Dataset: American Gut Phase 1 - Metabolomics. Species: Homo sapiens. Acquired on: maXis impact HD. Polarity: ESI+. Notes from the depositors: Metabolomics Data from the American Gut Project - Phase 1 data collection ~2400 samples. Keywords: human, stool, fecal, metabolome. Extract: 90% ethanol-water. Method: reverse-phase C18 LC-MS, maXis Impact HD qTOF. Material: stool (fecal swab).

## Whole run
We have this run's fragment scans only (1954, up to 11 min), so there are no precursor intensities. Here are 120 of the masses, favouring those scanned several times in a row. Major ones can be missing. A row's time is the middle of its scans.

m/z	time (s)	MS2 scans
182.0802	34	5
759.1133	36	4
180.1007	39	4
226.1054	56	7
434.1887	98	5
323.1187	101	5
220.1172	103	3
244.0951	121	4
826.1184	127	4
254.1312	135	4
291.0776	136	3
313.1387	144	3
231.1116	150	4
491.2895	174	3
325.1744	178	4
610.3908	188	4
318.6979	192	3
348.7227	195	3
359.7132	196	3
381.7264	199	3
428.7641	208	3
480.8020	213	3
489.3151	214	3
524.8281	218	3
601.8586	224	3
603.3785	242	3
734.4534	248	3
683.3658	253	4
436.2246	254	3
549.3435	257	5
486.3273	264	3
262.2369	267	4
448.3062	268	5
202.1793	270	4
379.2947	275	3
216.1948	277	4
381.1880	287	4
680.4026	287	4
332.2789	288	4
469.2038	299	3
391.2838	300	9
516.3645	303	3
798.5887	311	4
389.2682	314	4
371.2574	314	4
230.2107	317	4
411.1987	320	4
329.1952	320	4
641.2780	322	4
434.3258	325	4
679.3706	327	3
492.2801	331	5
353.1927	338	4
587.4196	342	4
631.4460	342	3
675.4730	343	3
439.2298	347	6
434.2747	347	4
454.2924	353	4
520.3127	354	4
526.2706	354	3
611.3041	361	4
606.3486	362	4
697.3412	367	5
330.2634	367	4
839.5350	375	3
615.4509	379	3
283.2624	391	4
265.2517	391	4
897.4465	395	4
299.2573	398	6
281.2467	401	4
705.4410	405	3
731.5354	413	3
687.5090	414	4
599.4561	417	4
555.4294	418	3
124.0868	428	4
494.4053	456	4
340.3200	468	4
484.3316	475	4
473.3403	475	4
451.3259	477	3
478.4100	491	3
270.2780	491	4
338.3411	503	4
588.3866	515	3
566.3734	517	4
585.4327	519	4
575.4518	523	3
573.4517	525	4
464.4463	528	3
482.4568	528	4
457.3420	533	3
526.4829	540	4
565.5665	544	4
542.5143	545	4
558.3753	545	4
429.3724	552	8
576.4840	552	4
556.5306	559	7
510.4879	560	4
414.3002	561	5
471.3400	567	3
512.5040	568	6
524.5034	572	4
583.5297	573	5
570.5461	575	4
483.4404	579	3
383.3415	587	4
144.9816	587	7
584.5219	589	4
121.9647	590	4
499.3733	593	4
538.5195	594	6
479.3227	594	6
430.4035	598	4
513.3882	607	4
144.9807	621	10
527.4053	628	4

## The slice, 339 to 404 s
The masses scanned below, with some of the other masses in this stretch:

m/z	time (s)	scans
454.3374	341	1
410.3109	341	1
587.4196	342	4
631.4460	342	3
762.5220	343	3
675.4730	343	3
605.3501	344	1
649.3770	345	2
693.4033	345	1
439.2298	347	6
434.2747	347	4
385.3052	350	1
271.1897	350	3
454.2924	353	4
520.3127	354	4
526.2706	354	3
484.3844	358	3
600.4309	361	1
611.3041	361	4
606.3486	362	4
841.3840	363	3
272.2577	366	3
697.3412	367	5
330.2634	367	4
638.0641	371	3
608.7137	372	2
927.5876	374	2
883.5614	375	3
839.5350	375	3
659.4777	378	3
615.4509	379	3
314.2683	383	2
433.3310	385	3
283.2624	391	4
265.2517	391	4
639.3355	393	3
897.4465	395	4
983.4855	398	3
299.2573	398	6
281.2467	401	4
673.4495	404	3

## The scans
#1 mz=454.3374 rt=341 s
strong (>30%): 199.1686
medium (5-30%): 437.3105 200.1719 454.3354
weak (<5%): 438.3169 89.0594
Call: Likely CCCCCCCCCC(=O)OCCOCCOCCOCCOCCOCCO (C22H44O8, [M+NH4]+). Class: Fatty Acyls.
Fragment ions:
- m/z 199.1686 C12H23O2+
- m/z 437.3105 C22H45O8+
- m/z 454.3354 C22H48NO8+ precursor
Possible structures for C22H44O8 [M+NH4]+ (probability):
- 77% CCCCCCCCCC(=O)OCCOCCOCCOCCOCCOCCO
- 23% none of these

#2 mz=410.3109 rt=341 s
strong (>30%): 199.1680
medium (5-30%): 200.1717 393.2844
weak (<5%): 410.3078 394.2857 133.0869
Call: Likely formula C20H40O7 ([M+NH4]+, ion C20H44NO7+). Class: Fatty Acyls.
Fragment ions:
- m/z 199.1680 C12H23O2+
- m/z 393.2844 C20H41O7+
- m/z 410.3078 C20H44NO7+ precursor
Possible structures for C20H40O7 [M+NH4]+ (probability):
- 41% CCCCCCCCCC(=O)OCCOCCOCCOCCOCCO
- 59% none of these

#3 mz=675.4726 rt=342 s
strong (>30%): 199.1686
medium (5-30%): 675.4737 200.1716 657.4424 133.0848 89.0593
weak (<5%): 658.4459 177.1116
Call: Tentatively CCCCCCCCCC(=O)OCCOCCOCCOCCOCCOCCOCCOCCOCCOCCOCCO (C32H64O13, [M+NH4]+). What was isolated is the M+1 isotope of that ion.

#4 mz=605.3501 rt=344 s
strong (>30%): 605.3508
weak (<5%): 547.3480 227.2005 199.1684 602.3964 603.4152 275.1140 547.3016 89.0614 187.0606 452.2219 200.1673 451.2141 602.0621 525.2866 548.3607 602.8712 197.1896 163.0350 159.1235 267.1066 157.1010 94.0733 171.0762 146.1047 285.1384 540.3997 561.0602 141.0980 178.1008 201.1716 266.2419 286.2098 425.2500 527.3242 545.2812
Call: Best ion formula, uncertain: C28H54NaO12+. This scan alone may not settle the call.

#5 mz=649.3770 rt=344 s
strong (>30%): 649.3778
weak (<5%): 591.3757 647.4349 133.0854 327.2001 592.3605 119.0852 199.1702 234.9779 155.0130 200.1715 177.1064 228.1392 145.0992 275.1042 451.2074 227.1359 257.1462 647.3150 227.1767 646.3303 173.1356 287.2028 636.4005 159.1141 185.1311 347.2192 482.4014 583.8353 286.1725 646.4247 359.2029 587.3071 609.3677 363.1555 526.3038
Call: Best ion formula, uncertain: C30H58NaO13+. This scan alone may not settle the call.

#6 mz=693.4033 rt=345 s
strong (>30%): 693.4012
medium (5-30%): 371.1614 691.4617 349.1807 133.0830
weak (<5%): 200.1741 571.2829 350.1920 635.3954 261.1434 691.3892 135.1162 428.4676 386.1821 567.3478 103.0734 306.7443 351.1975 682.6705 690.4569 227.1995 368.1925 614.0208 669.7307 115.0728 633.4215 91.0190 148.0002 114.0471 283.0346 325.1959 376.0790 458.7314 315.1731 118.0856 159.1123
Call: Best ion formula, uncertain: C32H62NaO14+. Another ion of the same compound would help confirm this.

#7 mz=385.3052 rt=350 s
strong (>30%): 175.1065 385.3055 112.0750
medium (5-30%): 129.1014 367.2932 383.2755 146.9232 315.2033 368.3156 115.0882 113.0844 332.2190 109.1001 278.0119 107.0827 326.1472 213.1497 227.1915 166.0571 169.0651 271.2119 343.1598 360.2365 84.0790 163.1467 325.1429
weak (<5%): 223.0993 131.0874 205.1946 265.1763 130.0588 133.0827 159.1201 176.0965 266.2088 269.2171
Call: Best ion formula, uncertain: C21H41N2O4+.
Fragment ions:
- m/z 109.1001 C8H13+
- m/z 112.0750 C6H10NO+
- m/z 129.1014 C6H13N2O+
- m/z 163.1467 C12H19+
- m/z 175.1065 C7H15N2O3+
- m/z 205.1946 C15H25+
- m/z 266.2088 C16H28NO2+
- m/z 367.2932 C21H39N2O3+
- m/z 385.3055 C21H41N2O4+ precursor

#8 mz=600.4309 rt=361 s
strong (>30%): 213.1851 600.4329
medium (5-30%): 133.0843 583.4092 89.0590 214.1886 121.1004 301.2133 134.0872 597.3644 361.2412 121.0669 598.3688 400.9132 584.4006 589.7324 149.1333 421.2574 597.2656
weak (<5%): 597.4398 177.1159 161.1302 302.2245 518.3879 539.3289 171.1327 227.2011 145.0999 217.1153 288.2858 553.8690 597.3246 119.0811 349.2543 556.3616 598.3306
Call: Likely formula C29H58O11 ([M+NH4]+, ion C29H62NO11+). This scan alone may not settle the call.
Fragment ions:
- m/z 89.0590 C4H9O2+
- m/z 121.1004 C9H13+
- m/z 133.0843 C6H13O3+
- m/z 213.1851 C13H25O2+
- m/z 301.2133 C20H29O2+
- m/z 584.4006 C28H58NO11+
- m/z 600.4329 C29H62NO11+ precursor
Possible structures for C29H58O11 [M+NH4]+ (probability):
- 17% CCCCCCCCCCC(=O)OCCOCCOCCOCCOCCOCCOCCOCCOCCO (in silico)
- 83% none of these

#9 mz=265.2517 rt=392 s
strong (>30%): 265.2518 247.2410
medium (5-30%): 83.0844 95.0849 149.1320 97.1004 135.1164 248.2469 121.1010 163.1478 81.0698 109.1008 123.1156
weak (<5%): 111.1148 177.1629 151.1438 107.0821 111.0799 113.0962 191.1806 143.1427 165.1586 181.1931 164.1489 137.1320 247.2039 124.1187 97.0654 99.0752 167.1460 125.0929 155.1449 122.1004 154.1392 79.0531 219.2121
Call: The ion is C18H33O+.
Fragment ions:
- m/z 79.0531 C6H7+
- m/z 81.0698 C6H9+
- m/z 83.0844 C6H11+
- m/z 95.0849 C7H11+
- m/z 97.1004 C7H13+
- m/z 109.1008 C8H13+
- m/z 111.0799 C7H11O+
- m/z 113.0962 C7H13O+
- m/z 121.1010 C9H13+
- m/z 123.1156 C9H15+
- m/z 135.1164 C10H15+
- m/z 137.1320 C10H17+
- m/z 143.1427 C9H19O+
- m/z 149.1320 C11H17+
- m/z 163.1478 C12H19+
- m/z 177.1629 C13H21+
- m/z 181.1931 C13H25+
- m/z 247.2410 C18H31+
- m/z 265.2518 C18H33O+ precursor

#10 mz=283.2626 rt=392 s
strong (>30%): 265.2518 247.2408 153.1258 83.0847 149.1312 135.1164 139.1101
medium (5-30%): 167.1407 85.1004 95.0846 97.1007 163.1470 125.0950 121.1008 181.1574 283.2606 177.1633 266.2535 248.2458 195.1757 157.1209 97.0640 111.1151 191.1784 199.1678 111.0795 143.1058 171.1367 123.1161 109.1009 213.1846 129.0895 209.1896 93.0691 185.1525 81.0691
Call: The ion is C18H35O2+.
Fragment ions:
- m/z 81.0691 C6H9+
- m/z 83.0847 C6H11+
- m/z 85.1004 C6H13+
- m/z 93.0691 C7H9+
- m/z 95.0846 C7H11+
- m/z 97.0640 C6H9O+
- m/z 97.1007 C7H13+
- m/z 109.1009 C8H13+
- m/z 111.0795 C7H11O+
- m/z 111.1151 C8H15+
- m/z 121.1008 C9H13+
- m/z 123.1161 C9H15+
- m/z 125.0950 C8H13O+
- m/z 129.0895 C7H13O2+
- m/z 135.1164 C10H15+
- m/z 139.1101 C9H15O+
- m/z 143.1058 C8H15O2+
- m/z 149.1312 C11H17+
- m/z 153.1258 C10H17O+
- m/z 157.1209 C9H17O2+
- m/z 171.1367 C10H19O2+
- m/z 181.1574 C12H21O+
- m/z 185.1525 C11H21O2+
- m/z 199.1678 C12H23O2+
- m/z 209.1896 C14H25O+
- m/z 213.1846 C13H25O2+
- m/z 247.2408 C18H31+
- m/z 265.2518 C18H33O+
- m/z 283.2606 C18H35O2+ precursor

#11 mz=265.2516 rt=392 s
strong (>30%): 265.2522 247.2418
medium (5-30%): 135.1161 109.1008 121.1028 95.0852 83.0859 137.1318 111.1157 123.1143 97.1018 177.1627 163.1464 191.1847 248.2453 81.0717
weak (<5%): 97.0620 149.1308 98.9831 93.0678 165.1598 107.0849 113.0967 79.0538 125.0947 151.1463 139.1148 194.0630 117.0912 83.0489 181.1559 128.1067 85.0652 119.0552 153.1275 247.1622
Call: The ion is C18H33O+.
Fragment ions:
- m/z 79.0538 C6H7+
- m/z 83.0489 C5H7O+
- m/z 83.0859 C6H11+
- m/z 85.0652 C5H9O+
- m/z 95.0852 C7H11+
- m/z 97.1018 C7H13+
- m/z 107.0849 C8H11+
- m/z 109.1008 C8H13+
- m/z 111.1157 C8H15+
- m/z 125.0947 C8H13O+
- m/z 135.1161 C10H15+
- m/z 137.1318 C10H17+
- m/z 149.1308 C11H17+
- m/z 151.1463 C11H19+
- m/z 153.1275 C10H17O+
- m/z 163.1464 C12H19+
- m/z 177.1627 C13H21+
- m/z 247.2418 C18H31+
- m/z 265.2522 C18H33O+ precursor

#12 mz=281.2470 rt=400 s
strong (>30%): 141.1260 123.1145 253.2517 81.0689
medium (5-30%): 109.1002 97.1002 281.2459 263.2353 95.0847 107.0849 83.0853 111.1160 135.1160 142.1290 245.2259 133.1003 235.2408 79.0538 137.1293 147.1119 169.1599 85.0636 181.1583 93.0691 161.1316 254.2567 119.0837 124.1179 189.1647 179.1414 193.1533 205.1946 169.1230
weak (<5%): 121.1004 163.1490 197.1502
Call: The ion is C18H33O2+.
Fragment ions:
- m/z 79.0538 C6H7+
- m/z 81.0689 C6H9+
- m/z 83.0853 C6H11+
- m/z 85.0636 C5H9O+
- m/z 93.0691 C7H9+
- m/z 95.0847 C7H11+
- m/z 97.1002 C7H13+
- m/z 107.0849 C8H11+
- m/z 109.1002 C8H13+
- m/z 111.1160 C8H15+
- m/z 119.0837 C9H11+
- m/z 121.1004 C9H13+
- m/z 133.1003 C10H13+
- m/z 135.1160 C10H15+
- m/z 141.1260 C9H17O+
- m/z 179.1414 C12H19O+
- m/z 181.1583 C12H21O+
- m/z 205.1946 C15H25+
- m/z 235.2408 C17H31+
- m/z 245.2259 C18H29+
- m/z 253.2517 C17H33O+
- m/z 263.2353 C18H31O+
- m/z 281.2459 C18H33O2+ precursor

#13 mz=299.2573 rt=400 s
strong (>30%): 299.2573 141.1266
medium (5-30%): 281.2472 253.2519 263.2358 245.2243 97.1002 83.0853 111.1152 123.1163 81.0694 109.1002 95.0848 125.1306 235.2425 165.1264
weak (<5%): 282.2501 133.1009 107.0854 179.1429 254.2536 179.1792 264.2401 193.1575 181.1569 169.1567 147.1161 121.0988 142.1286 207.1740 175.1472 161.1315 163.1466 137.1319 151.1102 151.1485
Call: The ion is C18H35O3+. Class: Fatty Acyls.
Fragment ions:
- m/z 81.0694 C6H9+
- m/z 83.0853 C6H11+
- m/z 95.0848 C7H11+
- m/z 97.1002 C7H13+
- m/z 107.0854 C8H11+
- m/z 109.1002 C8H13+
- m/z 111.1152 C8H15+
- m/z 123.1163 C9H15+
- m/z 125.1306 C9H17+
- m/z 133.1009 C10H13+
- m/z 137.1319 C10H17+
- m/z 141.1266 C9H17O+
- m/z 147.1161 C11H15+
- m/z 151.1102 C10H15O+
- m/z 161.1315 C12H17+
- m/z 163.1466 C12H19+
- m/z 169.1567 C11H21O+
- m/z 179.1792 C13H23+
- m/z 181.1569 C12H21O+
- m/z 245.2243 C18H29+
- m/z 253.2519 C17H33O+
- m/z 263.2358 C18H31O+
- m/z 281.2472 C18H33O2+
- m/z 299.2573 C18H35O3+ precursor

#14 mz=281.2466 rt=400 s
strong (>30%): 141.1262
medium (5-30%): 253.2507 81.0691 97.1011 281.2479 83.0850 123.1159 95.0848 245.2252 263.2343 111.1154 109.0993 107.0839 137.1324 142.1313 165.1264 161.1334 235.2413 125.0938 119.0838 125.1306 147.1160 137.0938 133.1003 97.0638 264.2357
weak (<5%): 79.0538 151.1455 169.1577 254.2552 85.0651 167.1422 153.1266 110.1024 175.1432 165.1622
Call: The ion is C18H33O2+.
Fragment ions:
- m/z 79.0538 C6H7+
- m/z 81.0691 C6H9+
- m/z 83.0850 C6H11+
- m/z 95.0848 C7H11+
- m/z 97.0638 C6H9O+
- m/z 97.1011 C7H13+
- m/z 107.0839 C8H11+
- m/z 111.1154 C8H15+
- m/z 119.0838 C9H11+
- m/z 123.1159 C9H15+
- m/z 125.1306 C9H17+
- m/z 133.1003 C10H13+
- m/z 137.1324 C10H17+
- m/z 141.1262 C9H17O+
- m/z 147.1160 C11H15+
- m/z 165.1264 C11H17O+
- m/z 235.2413 C17H31+
- m/z 245.2252 C18H29+
- m/z 253.2507 C17H33O+
- m/z 263.2343 C18H31O+
- m/z 281.2479 C18H33O2+ precursor

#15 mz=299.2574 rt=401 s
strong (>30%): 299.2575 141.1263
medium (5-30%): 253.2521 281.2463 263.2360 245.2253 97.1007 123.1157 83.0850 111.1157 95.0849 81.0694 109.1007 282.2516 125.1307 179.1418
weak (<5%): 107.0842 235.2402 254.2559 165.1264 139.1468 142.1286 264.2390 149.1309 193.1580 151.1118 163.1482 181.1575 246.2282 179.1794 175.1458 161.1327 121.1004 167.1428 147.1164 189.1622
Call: The ion is C18H35O3+. Class: Fatty Acyls.
Fragment ions:
- m/z 81.0694 C6H9+
- m/z 83.0850 C6H11+
- m/z 95.0849 C7H11+
- m/z 97.1007 C7H13+
- m/z 107.0842 C8H11+
- m/z 109.1007 C8H13+
- m/z 111.1157 C8H15+
- m/z 121.1004 C9H13+
- m/z 123.1157 C9H15+
- m/z 125.1307 C9H17+
- m/z 139.1468 C10H19+
- m/z 141.1263 C9H17O+
- m/z 147.1164 C11H15+
- m/z 149.1309 C11H17+
- m/z 151.1118 C10H15O+
- m/z 163.1482 C12H19+
- m/z 167.1428 C11H19O+
- m/z 179.1794 C13H23+
- m/z 181.1575 C12H21O+
- m/z 235.2402 C17H31+
- m/z 245.2253 C18H29+
- m/z 253.2521 C17H33O+
- m/z 263.2360 C18H31O+
- m/z 281.2463 C18H33O2+
- m/z 299.2575 C18H35O3+ precursor

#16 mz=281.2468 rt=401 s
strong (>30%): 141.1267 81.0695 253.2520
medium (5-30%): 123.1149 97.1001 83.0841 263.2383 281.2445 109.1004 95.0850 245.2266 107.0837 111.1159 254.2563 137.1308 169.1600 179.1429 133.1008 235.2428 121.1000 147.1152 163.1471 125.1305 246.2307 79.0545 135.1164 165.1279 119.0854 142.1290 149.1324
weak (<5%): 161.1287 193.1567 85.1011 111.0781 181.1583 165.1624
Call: The ion is C18H33O2+.
Fragment ions:
- m/z 79.0545 C6H7+
- m/z 81.0695 C6H9+
- m/z 83.0841 C6H11+
- m/z 95.0850 C7H11+
- m/z 97.1001 C7H13+
- m/z 107.0837 C8H11+
- m/z 109.1004 C8H13+
- m/z 111.1159 C8H15+
- m/z 119.0854 C9H11+
- m/z 121.1000 C9H13+
- m/z 123.1149 C9H15+
- m/z 133.1008 C10H13+
- m/z 135.1164 C10H15+
- m/z 137.1308 C10H17+
- m/z 141.1267 C9H17O+
- m/z 147.1152 C11H15+
- m/z 149.1324 C11H17+
- m/z 163.1471 C12H19+
- m/z 179.1429 C12H19O+
- m/z 193.1567 C13H21O+
- m/z 245.2266 C18H29+
- m/z 253.2520 C17H33O+
- m/z 281.2445 C18H33O2+ precursor

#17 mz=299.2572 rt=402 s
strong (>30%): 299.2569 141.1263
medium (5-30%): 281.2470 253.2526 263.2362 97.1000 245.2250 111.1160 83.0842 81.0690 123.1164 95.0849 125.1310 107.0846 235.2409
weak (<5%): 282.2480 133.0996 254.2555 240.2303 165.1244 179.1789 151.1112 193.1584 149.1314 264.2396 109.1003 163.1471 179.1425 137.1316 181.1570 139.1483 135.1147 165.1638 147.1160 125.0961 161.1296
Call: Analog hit: FA 18:2 | [M+H]+ | delta +18.0106 | +H2O. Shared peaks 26, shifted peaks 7. That gives C18H35O3+. The link is tentative.
Fragment ions:
- m/z 81.0690 C6H9+
- m/z 83.0842 C6H11+
- m/z 95.0849 C7H11+
- m/z 97.1000 C7H13+
- m/z 107.0846 C8H11+
- m/z 109.1003 C8H13+
- m/z 111.1160 C8H15+
- m/z 123.1164 C9H15+
- m/z 125.0961 C8H13O+
- m/z 125.1310 C9H17+
- m/z 133.0996 C10H13+
- m/z 137.1316 C10H17+
- m/z 139.1483 C10H19+
- m/z 141.1263 C9H17O+
- m/z 147.1160 C11H15+
- m/z 149.1314 C11H17+
- m/z 151.1112 C10H15O+
- m/z 163.1471 C12H19+
- m/z 165.1638 C12H21+
- m/z 179.1789 C13H23+
- m/z 181.1570 C12H21O+
- m/z 245.2250 C18H29+
- m/z 263.2362 C18H31O+
- m/z 281.2470 C18H33O2+
- m/z 299.2569 C18H35O3+ precursor

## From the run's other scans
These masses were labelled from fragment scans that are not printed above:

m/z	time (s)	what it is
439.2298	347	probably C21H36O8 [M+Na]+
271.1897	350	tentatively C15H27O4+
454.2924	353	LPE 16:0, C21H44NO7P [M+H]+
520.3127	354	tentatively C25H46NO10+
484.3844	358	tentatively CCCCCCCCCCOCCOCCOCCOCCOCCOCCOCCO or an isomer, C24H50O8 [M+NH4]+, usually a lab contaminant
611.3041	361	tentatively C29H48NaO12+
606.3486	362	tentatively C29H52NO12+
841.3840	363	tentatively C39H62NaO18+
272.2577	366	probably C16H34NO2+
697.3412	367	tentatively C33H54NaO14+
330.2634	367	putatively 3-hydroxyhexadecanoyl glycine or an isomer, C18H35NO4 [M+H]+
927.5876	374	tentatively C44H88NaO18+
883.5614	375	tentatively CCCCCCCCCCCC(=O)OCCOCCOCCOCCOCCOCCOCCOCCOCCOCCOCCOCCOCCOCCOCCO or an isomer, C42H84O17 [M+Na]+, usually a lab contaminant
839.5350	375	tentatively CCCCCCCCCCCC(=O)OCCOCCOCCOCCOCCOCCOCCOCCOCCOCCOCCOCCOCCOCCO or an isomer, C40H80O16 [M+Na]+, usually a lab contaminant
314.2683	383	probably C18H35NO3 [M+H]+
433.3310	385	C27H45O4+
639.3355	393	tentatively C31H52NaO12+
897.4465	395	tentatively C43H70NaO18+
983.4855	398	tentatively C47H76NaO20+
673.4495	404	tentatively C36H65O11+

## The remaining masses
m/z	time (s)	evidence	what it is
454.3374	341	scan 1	likely CCCCCCCCCC(=O)OCCOCCOCCOCCOCCOCCO, C22H44O8 [M+NH4]+, usually a lab contaminant
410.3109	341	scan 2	probably C20H40O7 [M+NH4]+
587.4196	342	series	likely an ethoxylated polymer, in a series 44.026 Da apart in neutral mass
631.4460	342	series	likely an ethoxylated polymer, in a series 44.026 Da apart in neutral mass
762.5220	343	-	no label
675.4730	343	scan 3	perhaps an isotope peak of C32H68NO13+, in a PEG-type series, so probably a contaminant
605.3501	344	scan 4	tentatively C28H54NaO12+
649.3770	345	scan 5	tentatively C30H58NaO13+
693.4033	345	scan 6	tentatively C32H62NaO14+
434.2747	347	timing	probably [M+NH4]+ of the molecule that gives 439.2298 (C21H36O8)
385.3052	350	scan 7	tentatively C21H41N2O4+
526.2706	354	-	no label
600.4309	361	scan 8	probably C29H58O11 [M+NH4]+
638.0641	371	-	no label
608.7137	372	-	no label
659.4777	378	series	likely an ethoxylated polymer, in a series 44.026 Da apart in neutral mass
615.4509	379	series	likely an ethoxylated polymer, in a series 44.026 Da apart in neutral mass
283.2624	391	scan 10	C18H35O2+
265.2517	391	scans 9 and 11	C18H33O+
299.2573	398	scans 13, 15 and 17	C18H35O3+
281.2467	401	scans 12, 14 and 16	C18H33O2+

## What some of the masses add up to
- At 347 s, 2 masses probably come from one molecule, C21H36O8: 439.2298 [M+Na]+ and 434.2747 [M+NH4]+.